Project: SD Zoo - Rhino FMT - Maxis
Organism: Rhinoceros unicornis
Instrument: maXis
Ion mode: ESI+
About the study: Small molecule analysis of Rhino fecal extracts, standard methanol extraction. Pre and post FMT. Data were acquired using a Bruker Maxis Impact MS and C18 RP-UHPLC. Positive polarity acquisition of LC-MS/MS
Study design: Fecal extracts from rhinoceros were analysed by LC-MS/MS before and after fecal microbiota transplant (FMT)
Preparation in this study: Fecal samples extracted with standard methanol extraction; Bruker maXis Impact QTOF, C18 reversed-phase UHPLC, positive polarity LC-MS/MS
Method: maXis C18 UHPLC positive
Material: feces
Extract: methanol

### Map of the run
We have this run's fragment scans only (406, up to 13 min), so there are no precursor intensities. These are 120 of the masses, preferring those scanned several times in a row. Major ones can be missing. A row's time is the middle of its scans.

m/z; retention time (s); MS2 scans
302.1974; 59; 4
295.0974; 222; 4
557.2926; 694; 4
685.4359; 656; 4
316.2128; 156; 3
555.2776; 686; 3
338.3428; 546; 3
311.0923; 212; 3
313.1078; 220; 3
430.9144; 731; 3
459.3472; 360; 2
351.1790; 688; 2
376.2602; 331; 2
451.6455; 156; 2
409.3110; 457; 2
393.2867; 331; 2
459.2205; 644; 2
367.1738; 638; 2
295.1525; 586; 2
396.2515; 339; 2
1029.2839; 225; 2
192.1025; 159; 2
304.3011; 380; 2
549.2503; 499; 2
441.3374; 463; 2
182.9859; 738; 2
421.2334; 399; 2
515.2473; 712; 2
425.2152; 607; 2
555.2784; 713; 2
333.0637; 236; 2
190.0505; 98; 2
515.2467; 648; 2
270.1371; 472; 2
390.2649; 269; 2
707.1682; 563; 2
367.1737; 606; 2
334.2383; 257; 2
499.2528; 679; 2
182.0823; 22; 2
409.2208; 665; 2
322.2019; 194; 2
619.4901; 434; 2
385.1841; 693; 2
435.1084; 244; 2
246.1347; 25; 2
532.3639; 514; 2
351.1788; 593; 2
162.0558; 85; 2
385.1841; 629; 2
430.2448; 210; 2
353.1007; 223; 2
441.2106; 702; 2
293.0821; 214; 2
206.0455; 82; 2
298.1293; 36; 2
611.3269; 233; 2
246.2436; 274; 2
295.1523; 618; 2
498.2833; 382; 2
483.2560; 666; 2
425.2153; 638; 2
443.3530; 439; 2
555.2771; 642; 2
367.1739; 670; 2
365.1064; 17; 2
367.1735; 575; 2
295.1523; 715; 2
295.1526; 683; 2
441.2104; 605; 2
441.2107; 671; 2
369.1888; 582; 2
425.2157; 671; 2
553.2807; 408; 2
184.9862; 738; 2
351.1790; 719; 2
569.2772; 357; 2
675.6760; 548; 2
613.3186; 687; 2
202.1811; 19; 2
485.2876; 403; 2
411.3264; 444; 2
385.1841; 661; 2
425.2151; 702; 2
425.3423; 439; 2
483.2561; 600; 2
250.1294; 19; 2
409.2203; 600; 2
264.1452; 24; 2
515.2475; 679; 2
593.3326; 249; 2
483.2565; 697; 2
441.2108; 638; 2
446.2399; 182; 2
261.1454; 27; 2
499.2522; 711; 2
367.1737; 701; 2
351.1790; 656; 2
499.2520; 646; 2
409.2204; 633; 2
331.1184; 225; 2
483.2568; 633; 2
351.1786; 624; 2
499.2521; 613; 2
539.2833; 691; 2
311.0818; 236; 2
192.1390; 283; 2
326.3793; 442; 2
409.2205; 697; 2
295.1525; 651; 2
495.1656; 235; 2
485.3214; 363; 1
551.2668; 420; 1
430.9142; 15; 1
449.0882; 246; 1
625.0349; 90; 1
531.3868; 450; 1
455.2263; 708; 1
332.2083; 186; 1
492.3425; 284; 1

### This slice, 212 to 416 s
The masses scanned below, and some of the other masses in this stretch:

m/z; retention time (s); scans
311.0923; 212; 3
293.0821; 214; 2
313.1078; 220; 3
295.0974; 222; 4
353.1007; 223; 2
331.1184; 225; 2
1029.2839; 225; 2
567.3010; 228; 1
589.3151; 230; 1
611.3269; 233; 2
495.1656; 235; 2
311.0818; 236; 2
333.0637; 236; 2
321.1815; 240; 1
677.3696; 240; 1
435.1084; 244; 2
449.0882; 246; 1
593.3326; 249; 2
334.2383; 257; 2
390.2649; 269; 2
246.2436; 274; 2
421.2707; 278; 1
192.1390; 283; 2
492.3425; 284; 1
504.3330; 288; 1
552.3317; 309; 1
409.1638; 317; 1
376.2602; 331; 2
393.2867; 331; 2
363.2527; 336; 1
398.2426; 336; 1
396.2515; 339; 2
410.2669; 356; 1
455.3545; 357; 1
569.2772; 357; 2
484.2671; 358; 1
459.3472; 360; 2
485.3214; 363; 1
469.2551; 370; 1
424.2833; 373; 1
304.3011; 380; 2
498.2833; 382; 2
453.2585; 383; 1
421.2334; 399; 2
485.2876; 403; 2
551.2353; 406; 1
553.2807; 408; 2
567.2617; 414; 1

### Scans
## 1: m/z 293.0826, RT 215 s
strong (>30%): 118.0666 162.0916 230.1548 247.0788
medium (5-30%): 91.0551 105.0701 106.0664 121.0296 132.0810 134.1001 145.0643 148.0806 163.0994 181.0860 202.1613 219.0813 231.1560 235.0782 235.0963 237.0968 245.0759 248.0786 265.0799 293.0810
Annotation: Best ion formula, uncertain: C18H13O4+. This scan alone may not settle the call.

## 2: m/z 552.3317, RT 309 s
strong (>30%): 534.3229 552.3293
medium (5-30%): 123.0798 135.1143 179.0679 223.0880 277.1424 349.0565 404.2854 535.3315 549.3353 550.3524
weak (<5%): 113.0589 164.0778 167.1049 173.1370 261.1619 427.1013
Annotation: Best ion formula, uncertain: C33H46NO6+. This scan alone may not settle the call.
Peaks: 552.3293 = C33H46NO6+ (precursor); 534.3229 = C33H44NO5+ (H2O lost); 404.2854 = C24H38NO4+ (C9H8O2 lost); 277.1424 = C16H21O4+; 123.0798 = C8H11O+; 113.0589 = C6H9O2+

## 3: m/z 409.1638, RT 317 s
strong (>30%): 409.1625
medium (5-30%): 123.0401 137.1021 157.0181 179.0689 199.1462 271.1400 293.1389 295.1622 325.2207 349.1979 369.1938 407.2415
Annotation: Best ion formula, uncertain: C22H26NaO6+. This scan alone may not settle the call.

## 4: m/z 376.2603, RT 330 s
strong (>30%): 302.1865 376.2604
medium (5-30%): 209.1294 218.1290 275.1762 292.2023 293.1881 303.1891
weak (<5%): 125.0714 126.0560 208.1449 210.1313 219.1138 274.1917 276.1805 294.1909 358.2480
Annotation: Likely CC(C)(C)C(=O)Nc1cc(NC(=O)C(C)(C)C)cc(NC(=O)C(C)(C)C)c1 (C21H33N3O3, [M+H]+). Class: Benzene and substituted derivatives.
Candidates for C21H33N3O3 [M+H]+, with the chance of each: CC(C)(C)C(=O)Nc1cc(NC(=O)C(C)(C)C)cc(NC(=O)C(C)(C)C)c1, p=71%; other, p=29%
Peaks: 376.2604 = C21H34N3O3+ (precursor); 358.2480 = C21H32N3O2+ (H2O lost); 302.1865 = C17H24N3O2+ (C4H10O lost); 293.1881 = C16H25N2O3+ (C5H9N lost); 292.2023 = C16H26N3O2+ from *Nc1cc(NC(=O)C(C)(C)C)cc(NC(=O)C(C)(C)C)c1; 275.1762 = C16H23N2O2+ from *c1cc(NC(=O)C(C)(C)C)cc(NC(=O)C(C)(C)C)c1; 274.1917 = C16H24N3O+ (C5H10O2 lost); 219.1138 = C12H15N2O2+ (C9H19NO lost); 218.1290 = C12H16N3O+ (C9H18O2 lost); 209.1294 = C11H17N2O2+ (C10H17NO lost); 208.1449 = C11H18N3O+ (C10H16O2 lost); 126.0560 = C6H8NO2+; 125.0714 = C6H9N2O+

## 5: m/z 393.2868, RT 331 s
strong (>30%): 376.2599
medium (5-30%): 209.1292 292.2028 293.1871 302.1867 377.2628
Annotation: Elutes with scan 4, and the two masses fit one molecule, C21H33N3O3, as [M+H]+ there and [M+NH4]+ here. Tentatively CC(C)(C)C(=O)Nc1cc(NC(=O)C(C)(C)C)cc(NC(=O)C(C)(C)C)c1 (C21H33N3O3, [M+NH4]+). Class: Benzene and substituted derivatives.
Candidates for C21H33N3O3 [M+NH4]+, with the chance of each: CC(C)(C)C(=O)Nc1cc(NC(=O)C(C)(C)C)cc(NC(=O)C(C)(C)C)c1, p=67%; N-[3,5-bis(2-methylbutanoylamino)phenyl]-2-methylbutanamide, CCC(C)C(=O)Nc1cc(NC(=O)C(C)CC)cc(NC(=O)C(C)CC)c1, p=5%; other, p=28%
Peaks: 376.2599 = C21H34N3O3+ (NH3 lost); 293.1871 = C16H25N2O3+ (C5H12N2 lost); 292.2028 = C16H26N3O2+ (C5H11NO lost); 209.1292 = C11H17N2O2+ (C10H20N2O lost)

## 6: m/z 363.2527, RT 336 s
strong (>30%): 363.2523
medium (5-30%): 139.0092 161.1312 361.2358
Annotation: Best ion formula, uncertain: C20H36NaO4+. This scan alone may not settle the call.

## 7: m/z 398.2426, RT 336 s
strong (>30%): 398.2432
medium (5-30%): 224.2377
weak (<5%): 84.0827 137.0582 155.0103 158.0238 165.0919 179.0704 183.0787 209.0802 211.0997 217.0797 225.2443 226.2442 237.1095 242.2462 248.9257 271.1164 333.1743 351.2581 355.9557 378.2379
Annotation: Likely formula C21H33N3O3 ([M+Na]+, ion C21H33N3NaO3+). Another ion of the same compound would help confirm this.
Peaks: 398.2432 = C21H33N3NaO3+ (precursor); 224.2377 = C15H30N+ (C6H3N2NaO3 lost); 165.0919 = C10H13O2+; 137.0582 = C6H10NaO2+; 84.0827 = C5H10N+

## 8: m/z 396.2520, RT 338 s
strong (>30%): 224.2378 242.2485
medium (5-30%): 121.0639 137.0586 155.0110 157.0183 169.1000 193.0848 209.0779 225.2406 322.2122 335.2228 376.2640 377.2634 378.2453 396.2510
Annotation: Likely formula C18H38NO6P ([M+H]+, ion C18H39NO6P+).
Peaks: 396.2510 = C18H39NO6P+ (precursor); 378.2453 = C18H37NO5P+ (H2O lost); 242.2485 = C15H32NO+ (C3H7O5P lost); 224.2378 = C15H30N+ (C3H9O6P lost); 193.0848 = C11H13O3+; 169.1000 = C6H18O3P+; 155.0110 = C3H8O5P+; 121.0639 = C8H9O+

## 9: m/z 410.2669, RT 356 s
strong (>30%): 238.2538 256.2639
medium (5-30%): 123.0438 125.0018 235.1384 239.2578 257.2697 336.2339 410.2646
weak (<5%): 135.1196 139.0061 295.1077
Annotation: Likely the lipid LPE O-14:1 (C19H40NO6P, [M+H]+).
Peaks: 410.2646 = C19H41NO6P+ (precursor); 336.2339 = C16H35NO4P+ (C3H6O2 lost); 256.2639 = C16H34NO+ (C3H7O5P lost); 238.2538 = C16H32N+ (C3H9O6P lost); 125.0018 = C2H6O4P+

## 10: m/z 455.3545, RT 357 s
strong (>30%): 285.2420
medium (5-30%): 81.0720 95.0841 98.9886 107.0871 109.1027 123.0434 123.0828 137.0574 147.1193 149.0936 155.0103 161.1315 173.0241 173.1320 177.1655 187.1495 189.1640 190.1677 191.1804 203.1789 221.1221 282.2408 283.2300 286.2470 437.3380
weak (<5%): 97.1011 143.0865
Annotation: Best ion formula, uncertain: C30H47O3+.
Peaks: 285.2420 = C17H33O3+ (C13H14 lost); 283.2300 = C17H31O3+ (C13H16 lost); 203.1789 = C15H23+; 191.1804 = C14H23+; 189.1640 = C14H21+; 187.1495 = C14H19+; 177.1655 = C13H21+; 173.1320 = C13H17+; 147.1193 = C11H15+; 143.0865 = C11H11+; 123.0828 = C8H11O+; 109.1027 = C8H13+; 107.0871 = C8H11+; 97.1011 = C7H13+; 81.0720 = C6H9+

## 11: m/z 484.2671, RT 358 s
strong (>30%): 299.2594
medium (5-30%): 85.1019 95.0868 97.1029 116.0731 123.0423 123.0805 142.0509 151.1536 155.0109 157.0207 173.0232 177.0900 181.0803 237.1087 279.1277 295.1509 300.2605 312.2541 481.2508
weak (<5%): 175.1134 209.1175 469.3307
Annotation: Tentatively the lipid LPS 15:0 (C21H42NO9P, [M+H]+).
Peaks: 312.2541 = C18H34NO3+ (C3H9O6P lost); 299.2594 = C18H35O3+ (C3H8NO6P lost); 209.1175 = C12H17O3+; 177.0900 = C11H13O2+; 175.1134 = C12H15O+; 155.0109 = C3H8O5P+; 142.0509 = C6H8NO3+; 123.0805 = C8H11O+; 116.0731 = C5H10NO2+; 97.1029 = C7H13+; 95.0868 = C7H11+; 85.1019 = C6H13+

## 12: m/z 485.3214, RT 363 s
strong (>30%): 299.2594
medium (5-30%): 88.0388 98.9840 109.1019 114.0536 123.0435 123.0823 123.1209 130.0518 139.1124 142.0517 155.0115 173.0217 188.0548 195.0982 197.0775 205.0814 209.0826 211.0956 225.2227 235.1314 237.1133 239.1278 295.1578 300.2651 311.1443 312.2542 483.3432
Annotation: Likely formula C25H44N2O7 ([M+H]+, ion C25H45N2O7+). Class: Carboxylic acids and derivatives. This scan alone may not settle the call.
Peaks: 312.2542 = C18H34NO3+ (C7H11NO4 lost); 299.2594 = C18H35O3+ (C7H10N2O4 lost); 295.1578 = C16H23O5+ (C9H22N2O2 lost); 235.1314 = C9H19N2O5+; 225.2227 = C15H29O+; 209.0826 = C11H13O4+; 205.0814 = C7H13N2O5+; 197.0775 = C5H13N2O6+; 195.0982 = C6H15N2O5+; 188.0548 = C7H10NO5+; 173.0217 = C5H5N2O5+; 155.0115 = C5H3N2O4+; 142.0517 = C6H8NO3+; 139.1124 = C9H15O+; 130.0518 = C5H8NO3+; 123.0823 = C8H11O+; 109.1019 = C8H13+; 88.0388 = C3H6NO2+

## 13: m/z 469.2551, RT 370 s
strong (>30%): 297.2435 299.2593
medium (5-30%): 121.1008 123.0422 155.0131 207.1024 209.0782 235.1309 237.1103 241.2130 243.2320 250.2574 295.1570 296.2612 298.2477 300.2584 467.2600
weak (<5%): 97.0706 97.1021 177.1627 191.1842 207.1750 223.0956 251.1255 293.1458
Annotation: Likely the lipid LPG 15:1 (C21H41O9P, [M+H]+).
Peaks: 299.2593 = C18H35O3+ (C3H7O6P lost); 297.2435 = C18H33O3+ (C3H9O6P lost); 243.2320 = C15H31O2+; 223.0956 = C12H15O4+; 207.1750 = C14H23O+; 207.1024 = C12H15O3+; 121.1008 = C9H13+; 97.1021 = C7H13+

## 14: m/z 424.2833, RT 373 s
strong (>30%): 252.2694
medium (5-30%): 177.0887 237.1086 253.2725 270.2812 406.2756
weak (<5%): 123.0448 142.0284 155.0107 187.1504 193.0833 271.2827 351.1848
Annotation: Likely formula C20H42NO6P ([M+H]+, ion C20H43NO6P+). Class: Glycerophospholipids.
Peaks: 406.2756 = C20H41NO5P+ (H2O lost); 270.2812 = C17H36NO+ (C3H7O5P lost); 252.2694 = C17H34N+ (C3H9O6P lost); 187.1504 = C14H19+; 155.0107 = C3H8O5P+

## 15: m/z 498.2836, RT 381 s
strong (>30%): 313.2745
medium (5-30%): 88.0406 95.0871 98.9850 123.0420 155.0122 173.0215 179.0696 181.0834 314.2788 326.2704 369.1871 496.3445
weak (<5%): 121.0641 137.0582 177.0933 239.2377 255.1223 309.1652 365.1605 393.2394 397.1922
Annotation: Likely the lipid LPS 16:0 (C22H44NO9P, [M+H]+).
Peaks: 393.2394 = C19H38O6P+ (C3H7NO3 lost); 369.1871 = C19H30O5P+; 326.2704 = C19H36NO3+ (C3H9O6P lost); 313.2745 = C19H37O3+ (C3H8NO6P lost); 255.1223 = C13H19O5+; 239.2377 = C16H31O+; 179.0696 = C10H11O3+; 177.0933 = C11H13O2+; 173.0215 = C3H10O6P+; 121.0641 = C8H9O+; 98.9850 = H4O4P+; 95.0871 = C7H11+; 88.0406 = C3H6NO2+

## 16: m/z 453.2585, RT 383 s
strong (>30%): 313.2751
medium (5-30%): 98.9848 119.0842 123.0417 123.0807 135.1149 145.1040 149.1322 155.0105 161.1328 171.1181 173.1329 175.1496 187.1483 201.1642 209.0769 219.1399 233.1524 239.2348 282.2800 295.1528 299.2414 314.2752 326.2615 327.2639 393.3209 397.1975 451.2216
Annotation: Likely formula C21H41O8P ([M+H]+, ion C21H42O8P+). Class: Glycerophospholipids. This scan alone may not settle the call.
Peaks: 397.1975 = C17H34O8P+ (C4H8 lost); 313.2751 = C19H37O3+ (C2H5O5P lost); 233.1524 = C15H21O2+; 219.1399 = C14H19O2+; 201.1642 = C15H21+; 187.1483 = C14H19+; 175.1496 = C13H19+; 173.1329 = C13H17+; 171.1181 = C13H15+; 161.1328 = C12H17+; 155.0105 = C3H8O5P+; 149.1322 = C11H17+; 123.0807 = C8H11O+; 98.9848 = H4O4P+

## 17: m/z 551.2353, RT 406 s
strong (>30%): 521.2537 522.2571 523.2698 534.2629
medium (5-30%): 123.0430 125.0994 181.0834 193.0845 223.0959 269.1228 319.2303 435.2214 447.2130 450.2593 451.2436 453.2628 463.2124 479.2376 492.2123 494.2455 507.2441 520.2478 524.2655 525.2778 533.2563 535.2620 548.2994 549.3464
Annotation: Precursor loses CO2 to 507.2441, H3PO4 to 453.2628. No formula scored well. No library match.

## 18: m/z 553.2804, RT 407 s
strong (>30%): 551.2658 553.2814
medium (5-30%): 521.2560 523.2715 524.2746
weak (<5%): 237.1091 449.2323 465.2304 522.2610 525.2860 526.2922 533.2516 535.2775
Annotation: Precursor loses CH2O to 523.2715, CH4O to 521.2560. No formula scored well. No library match.

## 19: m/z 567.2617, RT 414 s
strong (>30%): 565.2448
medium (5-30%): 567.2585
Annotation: Candidate ion formulas, none certain: C32H39O9+ 0.25. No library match.

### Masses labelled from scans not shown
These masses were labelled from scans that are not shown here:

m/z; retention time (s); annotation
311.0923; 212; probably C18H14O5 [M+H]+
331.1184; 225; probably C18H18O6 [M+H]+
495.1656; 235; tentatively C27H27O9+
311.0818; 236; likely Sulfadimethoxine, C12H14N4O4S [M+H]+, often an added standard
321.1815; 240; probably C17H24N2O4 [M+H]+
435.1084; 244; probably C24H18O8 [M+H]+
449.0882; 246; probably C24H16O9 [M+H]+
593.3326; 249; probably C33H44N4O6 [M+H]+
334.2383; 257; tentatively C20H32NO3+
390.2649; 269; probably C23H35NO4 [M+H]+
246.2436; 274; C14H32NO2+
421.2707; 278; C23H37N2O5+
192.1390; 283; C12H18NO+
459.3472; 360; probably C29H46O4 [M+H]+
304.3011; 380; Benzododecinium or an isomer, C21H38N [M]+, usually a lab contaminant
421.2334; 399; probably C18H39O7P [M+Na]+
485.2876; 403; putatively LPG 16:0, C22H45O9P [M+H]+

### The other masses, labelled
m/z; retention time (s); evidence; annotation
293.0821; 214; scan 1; tentatively C18H13O4+
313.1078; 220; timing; probably [M+H-H2O]+ of the molecule that gives 331.1184 (C18H18O6)
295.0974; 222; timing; probably [M+H-2H2O]+ of the molecule that gives 331.1184 (C18H18O6)
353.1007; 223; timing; probably [M+Na]+ of the molecule that gives 331.1184 (C18H18O6)
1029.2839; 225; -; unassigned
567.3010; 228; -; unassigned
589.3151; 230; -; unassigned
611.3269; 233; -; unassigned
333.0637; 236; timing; probably [M+Na]+ of the molecule that gives 311.0818 (likely Sulfadimethoxine), often an added standard
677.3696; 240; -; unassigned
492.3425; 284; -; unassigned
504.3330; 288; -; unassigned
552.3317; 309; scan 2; tentatively C33H46NO6+
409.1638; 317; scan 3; tentatively C22H26NaO6+
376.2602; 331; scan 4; likely CC(C)(C)C(=O)Nc1cc(NC(=O)C(C)(C)C)cc(NC(=O)C(C)(C)C)c1, C21H33N3O3 [M+H]+, usually a lab contaminant
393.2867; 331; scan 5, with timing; probably [M+NH4]+ of the molecule that gives 376.2602 (C21H33N3O3), usually a lab contaminant
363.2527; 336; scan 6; tentatively C20H36NaO4+
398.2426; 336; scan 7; probably C21H33N3O3 [M+Na]+
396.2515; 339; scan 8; probably C18H38NO6P [M+H]+
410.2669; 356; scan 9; likely LPE O-14:1, C19H40NO6P [M+H]+
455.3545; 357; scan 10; tentatively C30H47O3+
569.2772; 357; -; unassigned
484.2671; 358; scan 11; tentatively LPS 15:0, C21H42NO9P [M+H]+
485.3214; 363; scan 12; probably C25H44N2O7 [M+H]+
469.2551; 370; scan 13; likely LPG 15:1, C21H41O9P [M+H]+
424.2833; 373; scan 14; probably C20H42NO6P [M+H]+
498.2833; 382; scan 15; likely LPS 16:0, C22H44NO9P [M+H]+
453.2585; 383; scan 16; probably C21H41O8P [M+H]+
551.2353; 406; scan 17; unassigned
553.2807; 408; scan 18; unassigned
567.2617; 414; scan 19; unassigned

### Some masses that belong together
- At 225 s, 4 masses probably come from one molecule, C18H18O6: 331.1184 [M+H]+, 353.1007 [M+Na]+, 313.1078 [M+H-H2O]+ and 295.0974 [M+H-2H2O]+.
- At 236 s, 2 masses probably come from one molecule, likely Sulfadimethoxine (C12H14N4O4S), often an added standard: 311.0818 [M+H]+ and 333.0637 [M+Na]+.
- At 331 s, 2 masses probably come from one molecule, likely CC(C)(C)C(=O)Nc1cc(NC(=O)C(C)(C)C)cc(NC(=O)C(C)(C)C)c1 (C21H33N3O3), usually a lab contaminant: 376.2602 [M+H]+ and 393.2867 [M+NH4]+.